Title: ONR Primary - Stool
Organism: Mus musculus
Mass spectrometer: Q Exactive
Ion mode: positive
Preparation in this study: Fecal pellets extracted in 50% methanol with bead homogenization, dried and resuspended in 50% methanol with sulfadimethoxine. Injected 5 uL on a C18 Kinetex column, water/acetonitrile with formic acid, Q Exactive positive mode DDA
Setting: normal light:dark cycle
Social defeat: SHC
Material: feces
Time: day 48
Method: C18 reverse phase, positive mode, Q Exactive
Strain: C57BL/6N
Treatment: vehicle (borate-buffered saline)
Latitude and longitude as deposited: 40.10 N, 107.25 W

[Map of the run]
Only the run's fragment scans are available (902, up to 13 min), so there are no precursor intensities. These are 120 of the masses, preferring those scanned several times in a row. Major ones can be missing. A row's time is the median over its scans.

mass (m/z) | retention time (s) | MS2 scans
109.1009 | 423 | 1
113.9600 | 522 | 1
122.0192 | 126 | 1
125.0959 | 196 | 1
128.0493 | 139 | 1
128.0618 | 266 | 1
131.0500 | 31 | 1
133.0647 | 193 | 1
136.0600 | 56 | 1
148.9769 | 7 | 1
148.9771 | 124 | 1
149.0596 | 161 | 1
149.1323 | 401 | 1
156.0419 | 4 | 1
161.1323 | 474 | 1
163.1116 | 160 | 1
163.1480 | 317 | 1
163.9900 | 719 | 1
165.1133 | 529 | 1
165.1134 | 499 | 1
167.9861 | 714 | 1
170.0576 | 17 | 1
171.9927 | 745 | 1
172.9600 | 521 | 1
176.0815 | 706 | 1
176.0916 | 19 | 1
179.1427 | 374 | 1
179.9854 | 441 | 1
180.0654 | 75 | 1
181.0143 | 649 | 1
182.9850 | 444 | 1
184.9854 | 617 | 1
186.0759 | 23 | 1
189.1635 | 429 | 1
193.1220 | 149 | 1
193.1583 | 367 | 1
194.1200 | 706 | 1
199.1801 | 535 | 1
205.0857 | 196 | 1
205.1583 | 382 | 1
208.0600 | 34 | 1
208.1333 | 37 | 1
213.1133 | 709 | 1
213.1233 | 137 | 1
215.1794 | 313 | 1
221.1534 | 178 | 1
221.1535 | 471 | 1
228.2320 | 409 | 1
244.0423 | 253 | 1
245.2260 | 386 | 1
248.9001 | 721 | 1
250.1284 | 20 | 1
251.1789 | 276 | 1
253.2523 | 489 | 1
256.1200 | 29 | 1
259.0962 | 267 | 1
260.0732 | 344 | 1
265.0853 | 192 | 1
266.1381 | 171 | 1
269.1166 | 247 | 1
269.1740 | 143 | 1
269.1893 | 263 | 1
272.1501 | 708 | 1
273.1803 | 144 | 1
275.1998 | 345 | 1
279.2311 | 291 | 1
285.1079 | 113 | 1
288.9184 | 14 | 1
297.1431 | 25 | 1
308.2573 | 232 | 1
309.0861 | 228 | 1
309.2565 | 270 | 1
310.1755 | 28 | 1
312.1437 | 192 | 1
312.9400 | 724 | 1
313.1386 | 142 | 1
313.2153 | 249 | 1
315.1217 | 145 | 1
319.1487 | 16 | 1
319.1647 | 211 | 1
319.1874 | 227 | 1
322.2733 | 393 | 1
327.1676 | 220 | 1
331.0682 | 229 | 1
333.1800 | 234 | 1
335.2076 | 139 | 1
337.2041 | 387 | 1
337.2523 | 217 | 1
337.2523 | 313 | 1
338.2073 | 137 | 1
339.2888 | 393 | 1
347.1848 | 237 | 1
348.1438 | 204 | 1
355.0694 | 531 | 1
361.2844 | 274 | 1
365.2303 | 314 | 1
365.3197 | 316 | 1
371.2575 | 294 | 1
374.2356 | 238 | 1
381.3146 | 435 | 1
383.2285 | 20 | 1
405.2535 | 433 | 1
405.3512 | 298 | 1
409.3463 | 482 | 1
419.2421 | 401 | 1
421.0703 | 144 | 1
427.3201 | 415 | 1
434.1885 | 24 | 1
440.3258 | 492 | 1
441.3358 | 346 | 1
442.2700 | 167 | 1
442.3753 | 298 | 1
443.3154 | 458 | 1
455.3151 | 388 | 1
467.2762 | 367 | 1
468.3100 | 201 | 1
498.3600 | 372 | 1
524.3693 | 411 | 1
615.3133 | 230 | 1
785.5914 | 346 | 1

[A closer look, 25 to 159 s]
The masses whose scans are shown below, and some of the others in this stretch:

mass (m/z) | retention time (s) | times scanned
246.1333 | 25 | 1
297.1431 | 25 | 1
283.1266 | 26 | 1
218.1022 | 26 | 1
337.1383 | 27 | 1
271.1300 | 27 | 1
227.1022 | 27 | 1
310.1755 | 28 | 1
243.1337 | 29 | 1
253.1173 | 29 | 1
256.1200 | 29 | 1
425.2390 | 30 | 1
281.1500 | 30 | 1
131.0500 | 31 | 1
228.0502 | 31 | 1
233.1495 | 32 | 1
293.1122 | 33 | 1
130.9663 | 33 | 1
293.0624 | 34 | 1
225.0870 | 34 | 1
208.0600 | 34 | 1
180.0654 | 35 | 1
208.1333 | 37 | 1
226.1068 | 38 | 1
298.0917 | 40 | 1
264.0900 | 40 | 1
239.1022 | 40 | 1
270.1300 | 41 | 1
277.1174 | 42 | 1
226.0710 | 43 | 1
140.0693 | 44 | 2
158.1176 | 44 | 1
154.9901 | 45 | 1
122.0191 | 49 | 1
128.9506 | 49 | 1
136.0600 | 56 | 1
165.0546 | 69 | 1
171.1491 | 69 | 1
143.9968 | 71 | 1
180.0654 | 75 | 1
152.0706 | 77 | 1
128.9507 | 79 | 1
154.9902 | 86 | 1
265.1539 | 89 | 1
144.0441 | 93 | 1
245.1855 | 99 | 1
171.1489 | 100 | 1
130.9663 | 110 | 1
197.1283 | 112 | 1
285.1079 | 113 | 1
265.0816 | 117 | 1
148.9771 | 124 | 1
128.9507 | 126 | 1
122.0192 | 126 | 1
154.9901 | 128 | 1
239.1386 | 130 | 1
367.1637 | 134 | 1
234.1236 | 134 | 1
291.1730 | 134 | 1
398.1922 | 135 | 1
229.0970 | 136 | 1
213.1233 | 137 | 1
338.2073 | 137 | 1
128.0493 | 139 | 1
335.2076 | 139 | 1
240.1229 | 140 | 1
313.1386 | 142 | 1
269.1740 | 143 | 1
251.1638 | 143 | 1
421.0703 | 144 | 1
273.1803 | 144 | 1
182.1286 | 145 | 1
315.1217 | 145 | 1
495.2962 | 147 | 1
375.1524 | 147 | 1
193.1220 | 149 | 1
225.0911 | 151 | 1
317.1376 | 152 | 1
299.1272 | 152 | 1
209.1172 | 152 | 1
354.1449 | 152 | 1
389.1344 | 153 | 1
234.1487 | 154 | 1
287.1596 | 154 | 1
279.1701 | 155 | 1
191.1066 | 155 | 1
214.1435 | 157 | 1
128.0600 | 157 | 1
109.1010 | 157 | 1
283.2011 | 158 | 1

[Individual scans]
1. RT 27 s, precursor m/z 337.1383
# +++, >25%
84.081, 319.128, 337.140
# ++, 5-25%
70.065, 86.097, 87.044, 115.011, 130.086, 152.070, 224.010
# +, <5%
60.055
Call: Formula only (level 4): C16H20N2O6, [M+H]+.
Fragment ions: 70.065 C4H8N+; 84.081 C5H10N+; 86.097 C5H12N+; 87.044 C4H7O2+; 130.086 C6H12NO2+; 152.070 C8H10NO2+; 319.128 C16H19N2O5+; 337.140 C16H21N2O6+ (precursor)

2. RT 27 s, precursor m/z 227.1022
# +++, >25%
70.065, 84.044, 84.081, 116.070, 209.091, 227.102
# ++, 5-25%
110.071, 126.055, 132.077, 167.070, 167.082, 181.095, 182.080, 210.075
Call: Ion formula C10H15N2O4+; adduct and structure open. Confidence 1.00. Class: Carboxylic acids and derivatives.
Fragment ions: 70.065 C4H8N+; 84.044 C4H6NO+; 84.081 C5H10N+; 116.070 C5H10NO2+; 126.055 C6H8NO2+; 167.070 C9H11O3+; 167.082 C8H11N2O2+; 210.075 C10H12NO4+; 227.102 C10H15N2O4+ (precursor)

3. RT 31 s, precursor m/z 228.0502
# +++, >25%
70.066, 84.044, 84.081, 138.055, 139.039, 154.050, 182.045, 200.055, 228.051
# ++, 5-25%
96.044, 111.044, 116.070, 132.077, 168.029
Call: Ion C9H10NO6+, likely [M+H]+ of C9H9NO6; structure open. Confidence 0.73.
Fragment ions: 84.044 C4H6NO+; 96.044 C5H6NO+; 111.044 C6H7O2+; 138.055 C7H8NO2+; 139.039 C7H7O3+; 154.050 C7H8NO3+; 168.029 C7H6NO4+; 182.045 C8H8NO4+; 200.055 C8H10NO5+; 228.051 C9H10NO6+ (precursor)

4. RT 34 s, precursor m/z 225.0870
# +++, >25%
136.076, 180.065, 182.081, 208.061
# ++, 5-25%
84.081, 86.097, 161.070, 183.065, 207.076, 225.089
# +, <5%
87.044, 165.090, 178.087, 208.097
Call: Ion C10H13N2O4+, likely [M+H]+ of C10H12N2O4; structure open. Confidence 0.84.
Fragment ions: 84.081 C5H10N+; 87.044 C4H7O2+; 136.076 C8H10NO+; 161.070 C9H9N2O+; 180.065 C9H10NO3+; 182.081 C9H12NO3+; 183.065 C9H11O4+; 207.076 C10H11N2O3+; 208.061 C10H10NO4+; 225.089 C10H13N2O4+ (precursor)

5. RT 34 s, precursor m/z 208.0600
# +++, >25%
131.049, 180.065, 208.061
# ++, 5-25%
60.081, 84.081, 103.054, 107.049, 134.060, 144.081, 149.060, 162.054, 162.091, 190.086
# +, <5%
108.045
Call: Appears at about the same time as scan 4, and the two masses fit one molecule, C10H12N2O4, as [M+H]+ there and [M+H-NH3]+ here. That would make the ion C10H10NO4+.
Fragment ions: 103.054 C8H7+; 107.049 C7H7O+; 108.045 C6H6NO+; 131.049 C9H7O+; 134.060 C8H8NO+; 149.060 C9H9O2+; 162.054 C9H8NO2+; 180.065 C9H10NO3+; 208.061 C10H10NO4+ (precursor)

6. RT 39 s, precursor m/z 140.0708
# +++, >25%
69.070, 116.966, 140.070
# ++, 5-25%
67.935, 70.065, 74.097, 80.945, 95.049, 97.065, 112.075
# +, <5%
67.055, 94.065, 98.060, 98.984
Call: Ion formula C7H10NO2+; adduct and structure open. Confidence 0.99.
Fragment ions: 69.070 C5H9+; 70.065 C4H8N+; 95.049 C6H7O+; 97.065 C6H9O+; 112.075 C6H10NO+; 140.070 C7H10NO2+ (precursor)

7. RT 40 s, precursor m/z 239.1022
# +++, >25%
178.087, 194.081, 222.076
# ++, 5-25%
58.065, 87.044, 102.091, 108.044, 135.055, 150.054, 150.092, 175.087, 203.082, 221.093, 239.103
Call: Ion formula C11H15N2O4+; adduct and structure open. Confidence 0.99.
Fragment ions: 58.065 C3H8N+; 87.044 C4H7O2+; 102.091 C5H12NO+; 108.044 C6H6NO+; 135.055 C7H7N2O+; 150.054 C8H8NO2+; 150.092 C9H12NO+; 175.087 C10H11N2O+; 178.087 C10H12NO2+; 194.081 C10H12NO3+; 203.082 C11H11N2O2+; 221.093 C11H13N2O3+; 222.076 C11H12NO4+; 239.103 C11H15N2O4+ (precursor)
Candidates for C11H14N2O4 [M+H]+, with the chance of each: Nc1ccc(O)c(C(=O)NCCCC(=O)O)c1 (in silico) (0.15); none of these (0.85)

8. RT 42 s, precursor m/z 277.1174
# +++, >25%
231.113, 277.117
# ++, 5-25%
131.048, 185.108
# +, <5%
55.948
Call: Ion C14H17N2O4+, likely [M+H]+ of C14H16N2O4; structure open. Confidence 0.86.
Fragment ions: 185.108 C12H13N2+; 231.113 C13H15N2O2+; 277.117 C14H17N2O4+ (precursor)

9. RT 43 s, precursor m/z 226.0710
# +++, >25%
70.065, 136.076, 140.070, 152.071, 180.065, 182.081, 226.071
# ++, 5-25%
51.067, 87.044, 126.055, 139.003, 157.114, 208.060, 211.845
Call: Ion C10H12NO5+, likely [M+H]+ of C10H11NO5; structure open. Confidence 0.79.
Fragment ions: 70.065 C4H8N+; 87.044 C4H7O2+; 126.055 C6H8NO2+; 136.076 C8H10NO+; 140.070 C7H10NO2+; 152.071 C8H10NO2+; 180.065 C9H10NO3+; 182.081 C9H12NO3+; 208.060 C10H10NO4+; 226.071 C10H12NO5+ (precursor)

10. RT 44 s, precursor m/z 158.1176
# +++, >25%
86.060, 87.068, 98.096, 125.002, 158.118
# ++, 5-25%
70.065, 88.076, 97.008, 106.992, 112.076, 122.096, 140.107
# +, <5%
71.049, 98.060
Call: Ion C8H16NO2+, likely [M+H]+ of C8H15NO2; structure open. Confidence 0.77.
Fragment ions: 70.065 C4H8N+; 71.049 C4H7O+; 86.060 C4H8NO+; 88.076 C4H10NO+; 98.060 C5H8NO+; 98.096 C6H12N+; 112.076 C6H10NO+; 122.096 C8H12N+; 140.107 C8H14NO+; 158.118 C8H16NO2+ (precursor)

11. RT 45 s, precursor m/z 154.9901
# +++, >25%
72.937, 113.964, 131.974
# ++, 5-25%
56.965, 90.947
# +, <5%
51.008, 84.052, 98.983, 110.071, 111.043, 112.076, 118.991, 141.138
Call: Reads as inorganic or metal-containing ion. Confidence 0.80.

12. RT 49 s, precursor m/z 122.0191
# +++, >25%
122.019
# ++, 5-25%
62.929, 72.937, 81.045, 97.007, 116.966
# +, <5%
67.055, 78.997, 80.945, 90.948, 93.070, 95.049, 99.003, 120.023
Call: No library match. Formula: undetermined.

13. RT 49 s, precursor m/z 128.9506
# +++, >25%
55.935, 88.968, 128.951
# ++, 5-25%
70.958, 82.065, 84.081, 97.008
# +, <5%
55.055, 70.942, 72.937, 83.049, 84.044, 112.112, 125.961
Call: Reads as inorganic or metal-containing ion. Confidence 0.80.

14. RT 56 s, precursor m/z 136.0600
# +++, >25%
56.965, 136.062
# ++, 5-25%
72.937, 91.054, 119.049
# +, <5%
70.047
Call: Best ion formula, uncertain: C4H10NO4+.

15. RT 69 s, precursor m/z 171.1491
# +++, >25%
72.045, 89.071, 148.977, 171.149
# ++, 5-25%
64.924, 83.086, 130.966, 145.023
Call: Ion C9H19N2O+, likely [M+H]+ of C9H18N2O; structure open. Confidence 0.88.
Fragment ions: 72.045 C3H6NO+; 83.086 C6H11+; 89.071 C3H9N2O+; 171.149 C9H19N2O+ (precursor)
Candidates for C9H18N2O [M+H]+, with the chance of each: 3-Cyclohexyl-1,1-dimethylurea, CN(C)C(=O)NC1CCCCC1 (0.27); none of these (0.73)

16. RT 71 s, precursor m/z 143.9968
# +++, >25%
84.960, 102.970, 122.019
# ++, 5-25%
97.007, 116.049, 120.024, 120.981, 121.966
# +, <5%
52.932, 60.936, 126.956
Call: Reads as inorganic or metal-containing ion. A better scan would help confirm this. Confidence 0.78.

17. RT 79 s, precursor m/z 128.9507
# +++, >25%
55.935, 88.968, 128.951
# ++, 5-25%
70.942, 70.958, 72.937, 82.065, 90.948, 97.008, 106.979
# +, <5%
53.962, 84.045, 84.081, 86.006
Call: Reads as inorganic or metal-containing ion. Confidence 0.80.

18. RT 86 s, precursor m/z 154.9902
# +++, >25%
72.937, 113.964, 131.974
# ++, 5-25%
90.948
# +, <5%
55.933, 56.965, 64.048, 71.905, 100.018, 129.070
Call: Reads as inorganic or metal-containing ion. Confidence 0.80.

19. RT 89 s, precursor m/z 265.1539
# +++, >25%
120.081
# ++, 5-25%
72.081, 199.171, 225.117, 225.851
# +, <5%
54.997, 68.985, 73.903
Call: [M+H]+ of C14H20N2O3; a weak lead is Phenylalanylvaline, CC(C)C(NC(=O)C(N)Cc1ccccc1)C(=O)O or something close to it. Confidence 0.51. Class: Carboxylic acids and derivatives.
Fragment ions: 72.081 C4H10N+; 120.081 C8H10N+

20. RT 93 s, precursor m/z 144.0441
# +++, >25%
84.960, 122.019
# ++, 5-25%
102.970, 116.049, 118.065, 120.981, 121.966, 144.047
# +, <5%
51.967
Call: Best ion formula, uncertain: C9H6NO+. A better scan would help confirm this. Some main peaks are unassigned, so the spectrum may be mixed.

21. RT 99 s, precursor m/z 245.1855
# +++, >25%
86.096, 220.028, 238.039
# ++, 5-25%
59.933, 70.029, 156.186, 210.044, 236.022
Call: Ion C12H25N2O3+, likely [M+H]+ of C12H24N2O3; structure open. Confidence 0.96. Class: Carboxylic acids and derivatives.
Fragment ions: 70.029 C3H4NO+; 86.096 C5H12N+
Candidates for C12H24N2O3 [M+H]+, with the chance of each: Isoleucylisoleucine, CCC(C)C(N)C(=O)NC(C(=O)O)C(C)CC (0.08); H-Leu-Ile-OH, CCC(C)C(NC(=O)C(N)CC(C)C)C(=O)O (0.05); Leucylleucine, CC(C)CC(N)C(=O)NC(CC(C)C)C(=O)O (0.05); H-Ile-Leu-OH, CCC(C)C(N)C(=O)NC(CC(C)C)C(=O)O (0.04); none of these (0.78)

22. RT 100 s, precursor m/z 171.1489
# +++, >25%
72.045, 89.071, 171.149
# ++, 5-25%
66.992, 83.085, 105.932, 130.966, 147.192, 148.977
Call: Ion C9H19N2O+, likely [M+H]+ of C9H18N2O; structure open. Confidence 0.88.
Fragment ions: 72.045 C3H6NO+; 83.085 C6H11+; 89.071 C3H9N2O+; 171.149 C9H19N2O+ (precursor)
Candidates for C9H18N2O [M+H]+, with the chance of each: 3-Cyclohexyl-1,1-dimethylurea, CN(C)C(=O)NC1CCCCC1 (0.27); none of these (0.73)

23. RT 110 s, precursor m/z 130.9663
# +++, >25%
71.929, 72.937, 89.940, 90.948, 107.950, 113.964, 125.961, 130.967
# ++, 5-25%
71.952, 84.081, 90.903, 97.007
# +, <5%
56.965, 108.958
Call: Reads as inorganic or metal-containing ion. Confidence 0.80.

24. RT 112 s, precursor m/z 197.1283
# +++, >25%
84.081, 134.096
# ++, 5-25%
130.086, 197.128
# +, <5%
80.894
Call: [M+H]+ of C10H16N2O2, probably alpha-Amino-1H-pyrrole-1-hexanoic acid, NC(CCCCn1cccc1)C(=O)O. Confidence 0.72. Class: Carboxylic acids and derivatives.
Fragment ions: 84.081 C5H10N+; 130.086 C6H12NO2+ (*CCCCC(N)C(=O)O); 134.096 C9H12N+; 197.128 C10H17N2O2+ (precursor)
Candidates for C10H16N2O2 [M+H]+, with the chance of each: alpha-Amino-1H-pyrrole-1-hexanoic acid, NC(CCCCn1cccc1)C(=O)O (0.72); none of these (0.28)

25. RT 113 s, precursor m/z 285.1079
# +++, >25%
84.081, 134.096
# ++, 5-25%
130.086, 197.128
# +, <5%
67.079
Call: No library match. Candidate ion formulas, none certain: C12H17N2O6+ 0.83. Top candidate: [M+H]+ of C12H16N2O6. Assuming C12H17N2O6+: assigned ions: 197.128 C10H17N2O2+, 134.096 C9H12N+, 130.086 C6H12NO2+, 84.081 C5H10N+.

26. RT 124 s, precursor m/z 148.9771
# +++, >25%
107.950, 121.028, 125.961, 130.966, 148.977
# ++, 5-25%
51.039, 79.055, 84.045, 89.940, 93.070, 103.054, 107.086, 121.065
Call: Reads as inorganic or metal-containing ion. Confidence 0.80.

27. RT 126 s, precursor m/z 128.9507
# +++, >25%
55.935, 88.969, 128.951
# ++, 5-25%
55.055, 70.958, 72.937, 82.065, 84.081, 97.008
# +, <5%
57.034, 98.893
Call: Reads as inorganic or metal-containing ion. Confidence 0.80.

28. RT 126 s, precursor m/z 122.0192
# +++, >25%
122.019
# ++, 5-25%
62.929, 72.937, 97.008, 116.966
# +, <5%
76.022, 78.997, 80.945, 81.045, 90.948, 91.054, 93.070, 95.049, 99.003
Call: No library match. Formula: undetermined.

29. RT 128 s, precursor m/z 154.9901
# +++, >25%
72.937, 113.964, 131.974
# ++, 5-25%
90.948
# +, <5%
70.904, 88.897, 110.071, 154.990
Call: Reads as inorganic or metal-containing ion. Confidence 0.80.

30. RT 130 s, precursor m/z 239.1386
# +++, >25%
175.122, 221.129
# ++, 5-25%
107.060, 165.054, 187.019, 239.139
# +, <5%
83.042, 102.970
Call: Ion formula C12H19N2O3+; adduct and structure open. Confidence 0.99.
Fragment ions: 107.060 C6H7N2+; 165.054 C9H9O3+; 175.122 C11H15N2+; 221.129 C12H17N2O2+; 239.139 C12H19N2O3+ (precursor)
Candidates for C12H18N2O3 [M+H]+, with the chance of each: NCCCNC(Cc1ccc(O)cc1)C(=O)O (0.12); none of these (0.88)

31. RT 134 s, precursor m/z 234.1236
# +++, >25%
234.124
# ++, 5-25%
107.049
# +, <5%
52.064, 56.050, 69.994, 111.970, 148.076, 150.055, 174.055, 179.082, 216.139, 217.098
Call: Ion C12H16N3O2+, likely [M+H]+ of C12H15N3O2; structure open. Confidence 0.71.
Fragment ions: 56.050 C3H6N+; 107.049 C7H7O+; 148.076 C9H10NO+; 150.055 C8H8NO2+; 174.055 C10H8NO2+; 179.082 C9H11N2O2+; 217.098 C12H13N2O2+; 234.124 C12H16N3O2+ (precursor)

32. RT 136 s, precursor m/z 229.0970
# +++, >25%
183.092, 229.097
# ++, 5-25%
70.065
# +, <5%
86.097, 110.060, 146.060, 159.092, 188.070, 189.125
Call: Best ion formula, uncertain: C13H13N2O2+. Confidence 0.76.
Fragment ions: 70.065 C4H8N+; 183.092 C12H11N2+; 229.097 C13H13N2O2+ (precursor)
Candidates for C13H12N2O2 [M+H]+, with the chance of each: CC1=NC(C(=O)O)Cc2c1[nH]c1ccccc21 (0.32); none of these (0.68)

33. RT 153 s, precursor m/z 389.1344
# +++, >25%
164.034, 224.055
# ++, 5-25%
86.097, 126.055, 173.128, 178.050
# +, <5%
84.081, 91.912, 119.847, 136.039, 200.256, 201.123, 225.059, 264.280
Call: Ion C19H21N2O7+, likely [M+H]+ of C19H20N2O7; structure open. Confidence 0.93. Class: Carboxylic acids and derivatives.
Fragment ions: 84.081 C5H10N+; 86.097 C5H12N+; 126.055 C6H8NO2+; 164.034 C8H6NO3+; 178.050 C9H8NO3+; 224.055 C10H10NO5+

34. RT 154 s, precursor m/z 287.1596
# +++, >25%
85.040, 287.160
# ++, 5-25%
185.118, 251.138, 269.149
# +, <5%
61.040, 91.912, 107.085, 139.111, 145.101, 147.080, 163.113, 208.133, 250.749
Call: Ion C13H23N2O5+, likely [M+H]+ of C13H22N2O5; structure open. Confidence 0.83.
Fragment ions: 85.040 C3H5N2O+; 139.111 C9H15O+; 185.118 C10H17O3+; 251.138 C13H19N2O3+; 269.149 C13H21N2O4+; 287.160 C13H23N2O5+ (precursor)
Candidates for C13H22N2O5 [M+H]+, with the chance of each: O=C(O)CCCCCCCC(C(=O)O)C1CNC(=O)N1 (in silico) (0.13); none of these (0.87)

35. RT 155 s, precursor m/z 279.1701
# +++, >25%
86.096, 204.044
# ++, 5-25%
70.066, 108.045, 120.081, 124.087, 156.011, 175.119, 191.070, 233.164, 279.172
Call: Ion C15H23N2O3+, likely [M+H]+ of C15H22N2O3; structure open. Confidence 0.97. Class: Carboxylic acids and derivatives.
Fragment ions: 70.066 C4H8N+; 86.096 C5H12N+; 108.045 C6H6NO+; 120.081 C8H10N+; 191.070 C11H11O3+; 233.164 C14H21N2O+; 279.172 C15H23N2O3+ (precursor)
Candidates for C15H22N2O3 [M+H]+, with the chance of each: H-Ile-Phe, CCC(C)C(N)C(=O)NC(Cc1ccccc1)C(=O)O (0.16); H-Leu-Phe-OH, CC(C)CC(N)C(=O)NC(Cc1ccccc1)C(=O)O (0.12); none of these (0.72)

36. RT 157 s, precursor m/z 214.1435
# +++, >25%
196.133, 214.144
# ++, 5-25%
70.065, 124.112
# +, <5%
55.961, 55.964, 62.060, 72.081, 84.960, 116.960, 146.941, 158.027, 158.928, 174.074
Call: Ion formula C11H20NO3+; adduct and structure open. Confidence 0.99.
Fragment ions: 70.065 C4H8N+; 124.112 C8H14N+; 196.133 C11H18NO2+; 214.144 C11H20NO3+ (precursor)

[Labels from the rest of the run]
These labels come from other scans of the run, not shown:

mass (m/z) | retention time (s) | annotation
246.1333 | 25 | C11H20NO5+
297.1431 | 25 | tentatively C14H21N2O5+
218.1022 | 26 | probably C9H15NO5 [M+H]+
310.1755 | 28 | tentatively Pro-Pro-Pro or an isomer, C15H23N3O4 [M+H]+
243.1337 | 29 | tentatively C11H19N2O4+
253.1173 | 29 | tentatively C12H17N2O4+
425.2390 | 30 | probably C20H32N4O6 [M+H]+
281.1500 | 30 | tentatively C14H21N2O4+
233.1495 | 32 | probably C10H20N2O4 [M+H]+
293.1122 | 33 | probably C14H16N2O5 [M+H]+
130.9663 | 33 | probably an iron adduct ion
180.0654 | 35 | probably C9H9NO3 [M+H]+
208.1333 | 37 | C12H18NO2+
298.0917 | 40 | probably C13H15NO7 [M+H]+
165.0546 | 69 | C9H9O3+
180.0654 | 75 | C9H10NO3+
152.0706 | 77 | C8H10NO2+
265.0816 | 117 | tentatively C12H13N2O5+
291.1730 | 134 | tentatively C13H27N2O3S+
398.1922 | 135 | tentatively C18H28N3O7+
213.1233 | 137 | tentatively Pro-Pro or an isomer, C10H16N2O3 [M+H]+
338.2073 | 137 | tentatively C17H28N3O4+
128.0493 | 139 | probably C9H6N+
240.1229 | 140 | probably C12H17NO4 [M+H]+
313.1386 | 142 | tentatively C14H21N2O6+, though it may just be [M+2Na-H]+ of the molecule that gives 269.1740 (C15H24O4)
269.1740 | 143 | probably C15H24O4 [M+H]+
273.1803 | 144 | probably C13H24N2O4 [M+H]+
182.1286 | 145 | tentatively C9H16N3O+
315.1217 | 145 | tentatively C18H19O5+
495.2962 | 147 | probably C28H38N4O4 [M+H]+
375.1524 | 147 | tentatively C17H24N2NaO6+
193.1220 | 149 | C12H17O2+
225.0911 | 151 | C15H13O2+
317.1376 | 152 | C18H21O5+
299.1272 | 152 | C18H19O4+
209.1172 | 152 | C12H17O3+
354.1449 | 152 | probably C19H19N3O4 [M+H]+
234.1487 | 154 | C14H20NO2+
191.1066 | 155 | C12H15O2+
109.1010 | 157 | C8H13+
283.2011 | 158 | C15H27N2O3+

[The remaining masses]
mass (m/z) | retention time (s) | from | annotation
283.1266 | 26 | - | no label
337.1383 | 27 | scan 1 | probably C16H20N2O6 [M+H]+
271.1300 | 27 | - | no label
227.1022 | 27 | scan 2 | C10H15N2O4+
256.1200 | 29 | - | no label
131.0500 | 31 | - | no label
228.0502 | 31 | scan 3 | probably C9H9NO6 [M+H]+
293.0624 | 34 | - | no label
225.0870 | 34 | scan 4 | probably C10H12N2O4 [M+H]+
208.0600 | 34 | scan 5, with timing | probably [M+H-NH3]+ of the molecule that gives 225.0870 (C10H12N2O4)
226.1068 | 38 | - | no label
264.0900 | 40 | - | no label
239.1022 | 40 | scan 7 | C11H15N2O4+
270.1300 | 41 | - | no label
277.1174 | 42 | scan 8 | probably C14H16N2O4 [M+H]+
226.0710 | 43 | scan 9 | probably C10H11NO5 [M+H]+
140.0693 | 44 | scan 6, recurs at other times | C7H10NO2+ (perhaps background, or a peak's tail)
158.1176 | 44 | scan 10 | probably C8H15NO2 [M+H]+
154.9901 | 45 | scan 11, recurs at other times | probably an inorganic or metal-containing ion (perhaps background, or a peak's tail)
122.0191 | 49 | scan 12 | no label
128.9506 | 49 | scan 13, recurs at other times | probably an inorganic or metal-containing ion (perhaps background, or a peak's tail)
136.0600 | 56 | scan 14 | tentatively C4H10NO4+
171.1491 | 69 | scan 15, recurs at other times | probably C9H18N2O [M+H]+ (perhaps background, or a peak's tail)
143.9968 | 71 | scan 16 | probably an inorganic or metal-containing ion
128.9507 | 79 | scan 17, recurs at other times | probably an inorganic or metal-containing ion (perhaps background, or a peak's tail)
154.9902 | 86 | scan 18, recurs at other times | probably an inorganic or metal-containing ion (perhaps background, or a peak's tail)
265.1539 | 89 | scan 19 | tentatively Phenylalanylvaline or an isomer, C14H20N2O3 [M+H]+
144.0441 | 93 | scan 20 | tentatively C9H6NO+ (the spectrum may be mixed)
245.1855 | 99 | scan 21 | probably C12H24N2O3 [M+H]+
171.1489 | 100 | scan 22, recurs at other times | probably C9H18N2O [M+H]+ (perhaps background, or a peak's tail)
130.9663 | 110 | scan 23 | probably an inorganic or metal-containing ion
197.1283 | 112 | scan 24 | likely alpha-Amino-1H-pyrrole-1-hexanoic acid, C10H16N2O2 [M+H]+
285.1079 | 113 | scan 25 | no label
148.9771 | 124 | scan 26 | probably an inorganic or metal-containing ion
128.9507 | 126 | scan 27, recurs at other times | probably an inorganic or metal-containing ion (perhaps background, or a peak's tail)
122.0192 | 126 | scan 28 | no label
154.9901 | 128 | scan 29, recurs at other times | probably an inorganic or metal-containing ion (perhaps background, or a peak's tail)
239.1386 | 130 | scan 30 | C12H19N2O3+
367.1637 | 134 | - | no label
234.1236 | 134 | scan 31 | probably C12H15N3O2 [M+H]+
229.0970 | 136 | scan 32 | tentatively C13H13N2O2+
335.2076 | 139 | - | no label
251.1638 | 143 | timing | probably [M+H-H2O]+ of the molecule that gives 269.1740 (C15H24O4)
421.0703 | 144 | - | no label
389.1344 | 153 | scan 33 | probably C19H20N2O7 [M+H]+
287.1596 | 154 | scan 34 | probably C13H22N2O5 [M+H]+
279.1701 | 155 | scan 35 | probably C15H22N2O3 [M+H]+
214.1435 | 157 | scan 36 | C11H20NO3+
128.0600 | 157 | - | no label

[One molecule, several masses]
- At 34 s, 2 masses probably come from one molecule, C10H12N2O4: 225.0870 [M+H]+ and 208.0600 [M+H-NH3]+.
- At 143 s, 2 masses probably come from one molecule, C15H24O4: 269.1740 [M+H]+ and 251.1638 [M+H-H2O]+.